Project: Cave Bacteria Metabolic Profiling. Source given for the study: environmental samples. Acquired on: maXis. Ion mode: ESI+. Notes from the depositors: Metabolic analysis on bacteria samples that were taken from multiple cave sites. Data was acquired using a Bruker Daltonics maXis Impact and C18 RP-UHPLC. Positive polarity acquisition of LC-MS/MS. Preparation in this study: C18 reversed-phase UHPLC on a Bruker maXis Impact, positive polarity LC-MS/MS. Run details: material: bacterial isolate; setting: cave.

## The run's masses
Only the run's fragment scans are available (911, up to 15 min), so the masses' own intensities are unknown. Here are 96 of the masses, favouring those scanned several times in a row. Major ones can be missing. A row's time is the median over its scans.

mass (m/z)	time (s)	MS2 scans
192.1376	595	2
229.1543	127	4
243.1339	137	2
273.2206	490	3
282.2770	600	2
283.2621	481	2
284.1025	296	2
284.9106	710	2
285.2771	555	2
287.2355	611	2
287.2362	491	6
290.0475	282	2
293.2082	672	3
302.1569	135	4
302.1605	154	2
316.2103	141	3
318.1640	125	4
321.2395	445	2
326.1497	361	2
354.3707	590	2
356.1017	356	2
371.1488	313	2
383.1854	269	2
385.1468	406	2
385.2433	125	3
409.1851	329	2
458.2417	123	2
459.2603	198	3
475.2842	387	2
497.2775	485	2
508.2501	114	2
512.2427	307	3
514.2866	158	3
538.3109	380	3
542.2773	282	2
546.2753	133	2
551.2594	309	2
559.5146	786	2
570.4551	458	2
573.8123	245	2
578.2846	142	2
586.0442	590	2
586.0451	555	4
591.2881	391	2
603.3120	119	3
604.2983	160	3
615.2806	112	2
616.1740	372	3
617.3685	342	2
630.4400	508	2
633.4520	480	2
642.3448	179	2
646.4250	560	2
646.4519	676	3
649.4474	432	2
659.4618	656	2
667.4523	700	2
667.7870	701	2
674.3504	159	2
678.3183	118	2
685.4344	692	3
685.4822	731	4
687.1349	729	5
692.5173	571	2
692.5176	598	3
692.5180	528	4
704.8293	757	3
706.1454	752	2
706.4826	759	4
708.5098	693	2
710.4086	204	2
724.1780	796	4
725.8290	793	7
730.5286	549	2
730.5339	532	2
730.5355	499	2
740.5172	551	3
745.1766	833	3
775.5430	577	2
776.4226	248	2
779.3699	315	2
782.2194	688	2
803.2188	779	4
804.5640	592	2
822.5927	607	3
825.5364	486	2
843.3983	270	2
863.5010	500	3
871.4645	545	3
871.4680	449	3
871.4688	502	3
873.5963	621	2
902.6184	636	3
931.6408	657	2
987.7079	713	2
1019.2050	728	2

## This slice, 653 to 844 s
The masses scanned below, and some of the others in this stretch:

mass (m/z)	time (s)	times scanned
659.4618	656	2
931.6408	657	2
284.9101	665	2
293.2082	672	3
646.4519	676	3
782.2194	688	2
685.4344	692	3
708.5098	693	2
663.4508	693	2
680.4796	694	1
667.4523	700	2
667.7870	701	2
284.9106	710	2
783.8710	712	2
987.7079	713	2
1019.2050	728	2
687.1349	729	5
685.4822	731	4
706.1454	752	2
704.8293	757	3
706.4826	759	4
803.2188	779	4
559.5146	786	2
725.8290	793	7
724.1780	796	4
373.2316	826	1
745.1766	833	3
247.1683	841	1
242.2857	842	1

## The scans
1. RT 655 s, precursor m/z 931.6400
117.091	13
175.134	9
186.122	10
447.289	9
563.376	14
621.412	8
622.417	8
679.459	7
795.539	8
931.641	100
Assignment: Not annotated.

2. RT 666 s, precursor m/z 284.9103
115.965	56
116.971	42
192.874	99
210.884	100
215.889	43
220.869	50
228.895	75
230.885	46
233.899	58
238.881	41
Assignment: Likely inorganic or metal-containing ion. Estimated probability 0.80.

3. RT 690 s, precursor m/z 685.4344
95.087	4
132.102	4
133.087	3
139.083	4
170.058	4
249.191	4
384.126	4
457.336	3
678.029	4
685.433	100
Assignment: Composition C42H63NaO4P+; not identified further. Another ion of the same compound would help confirm this.

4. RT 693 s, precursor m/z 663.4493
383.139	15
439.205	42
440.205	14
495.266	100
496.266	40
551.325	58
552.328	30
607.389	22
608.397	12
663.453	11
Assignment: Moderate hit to Tris(2,4-di-tert-butylphenyl)phosphate, CC(C)(C)c1ccc(OP(=O)(Oc2ccc(C(C)(C)C)cc2C(C)(C)C)Oc2ccc(C(C)(C)C)cc2C(C)(C)C)c(C(C)(C)C)c1; C42H63O4P as [M+H]+. The formula is firmer than the structure. (Organic phosphoric acids and derivatives).
Annotated peaks: 383.139 C22H24O4P+; 439.205 C26H32O4P+; 495.266 C30H40O4P+; 551.325 C34H48O4P+; 607.389 C38H56O4P+ (C4H8 lost); 663.453 precursor

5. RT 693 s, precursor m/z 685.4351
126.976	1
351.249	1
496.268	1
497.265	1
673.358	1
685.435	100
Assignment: Appears at about the same time as scan 4, and together they fit one molecule, C42H63O4P, as [M+H]+ there and [M+Na]+ here. So this ion is probably C42H63NaO4P+.

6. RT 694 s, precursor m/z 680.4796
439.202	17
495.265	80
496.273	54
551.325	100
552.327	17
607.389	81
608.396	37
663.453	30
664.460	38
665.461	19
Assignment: Elutes with scan 4, and together they fit one molecule, C42H63O4P, as [M+H]+ there and [M+NH4]+ here. Likely Tris(2,4-di-tert-butylphenyl)phosphate, CC(C)(C)c1ccc(OP(=O)(Oc2ccc(C(C)(C)C)cc2C(C)(C)C)Oc2ccc(C(C)(C)C)cc2C(C)(C)C)c(C(C)(C)C)c1 (C42H63O4P, [M+NH4]+). Estimated probability 0.79. Class: Organic phosphoric acids and derivatives.
Chance of each structure for C42H63O4P [M+NH4]+: Tris(2,4-di-tert-butylphenyl)phosphate, CC(C)(C)c1ccc(OP(=O)(Oc2ccc(C(C)(C)C)cc2C(C)(C)C)Oc2ccc(C(C)(C)C)cc2C(C)(C)C)c(C(C)(C)C)c1: 0.79; other: 0.21
Annotated peaks: 439.202 C26H32O4P+; 495.265 C30H40O4P+; 551.325 C34H48O4P+; 607.389 C38H56O4P+ (C4H11N lost); 663.453 C42H64O4P+ (NH3 lost)

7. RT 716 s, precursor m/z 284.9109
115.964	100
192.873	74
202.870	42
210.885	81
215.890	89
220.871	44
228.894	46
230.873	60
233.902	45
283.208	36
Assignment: Likely inorganic or metal-containing ion. Estimated probability 0.80.

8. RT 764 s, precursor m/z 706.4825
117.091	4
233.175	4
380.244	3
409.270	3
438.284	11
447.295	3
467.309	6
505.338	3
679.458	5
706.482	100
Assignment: Formula candidates: C40H69NO7P+, score 0.18.

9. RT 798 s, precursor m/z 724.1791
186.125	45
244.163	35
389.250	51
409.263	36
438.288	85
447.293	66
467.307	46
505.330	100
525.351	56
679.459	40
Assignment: Unknown.

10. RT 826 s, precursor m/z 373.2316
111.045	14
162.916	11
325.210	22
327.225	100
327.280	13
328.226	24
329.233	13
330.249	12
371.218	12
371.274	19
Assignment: Mass differences fit CH2O2 to 327.225. Formula candidates: C18H33N2O6+, score 0.48.

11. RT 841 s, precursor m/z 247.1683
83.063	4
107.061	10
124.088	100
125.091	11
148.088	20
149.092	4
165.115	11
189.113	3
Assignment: Ion formula probably C12H19N6+. Estimated probability 0.74.
Annotated peaks: 107.061 C6H7N2+; 124.088 C6H10N3+; 148.088 C8H10N3+ (C4H9N3 lost); 165.115 C8H13N4+ (C4H6N2 lost)

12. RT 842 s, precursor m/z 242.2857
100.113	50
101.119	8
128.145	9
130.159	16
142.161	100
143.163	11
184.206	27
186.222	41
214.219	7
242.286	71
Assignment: Composition C16H36N+; not identified further. Estimated probability 0.97. Class: Organonitrogen compounds. A better scan would help confirm this.
Annotated peaks: 100.113 C6H14N+; 128.145 C8H18N+; 130.159 C8H20N+; 184.206 C12H26N+ (C4H10 lost); 186.222 C12H28N+ (C4H8 lost); 242.286 precursor

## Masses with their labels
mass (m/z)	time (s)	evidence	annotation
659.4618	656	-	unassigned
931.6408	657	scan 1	unassigned
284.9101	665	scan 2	probably an inorganic or metal-containing ion
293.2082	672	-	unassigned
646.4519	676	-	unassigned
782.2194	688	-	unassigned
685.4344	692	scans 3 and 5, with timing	probably [M+Na]+ of the molecule that gives 680.4796 (likely Tris(2,4-di-tert-butylphenyl)phosphate), usually a lab contaminant
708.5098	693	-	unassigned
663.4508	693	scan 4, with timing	probably [M+H]+ of the molecule that gives 680.4796 (likely Tris(2,4-di-tert-butylphenyl)phosphate), usually a lab contaminant
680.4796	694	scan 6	likely Tris(2,4-di-tert-butylphenyl)phosphate, C42H63O4P [M+NH4]+, usually a lab contaminant
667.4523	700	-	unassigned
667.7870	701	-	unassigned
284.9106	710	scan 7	probably an inorganic or metal-containing ion
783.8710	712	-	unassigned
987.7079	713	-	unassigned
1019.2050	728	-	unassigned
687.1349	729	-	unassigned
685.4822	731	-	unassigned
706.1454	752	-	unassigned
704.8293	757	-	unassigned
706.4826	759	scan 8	unassigned
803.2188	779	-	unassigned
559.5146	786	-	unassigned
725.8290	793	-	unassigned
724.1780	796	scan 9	unassigned
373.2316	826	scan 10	unassigned
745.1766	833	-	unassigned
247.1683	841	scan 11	tentatively C12H19N6+
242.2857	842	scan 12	probably C16H36N+

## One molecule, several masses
- At 694 s, 3 masses probably come from one molecule, likely Tris(2,4-di-tert-butylphenyl)phosphate (C42H63O4P), usually a lab contaminant: 680.4796 [M+NH4]+, 663.4508 [M+H]+ and 685.4344 [M+Na]+.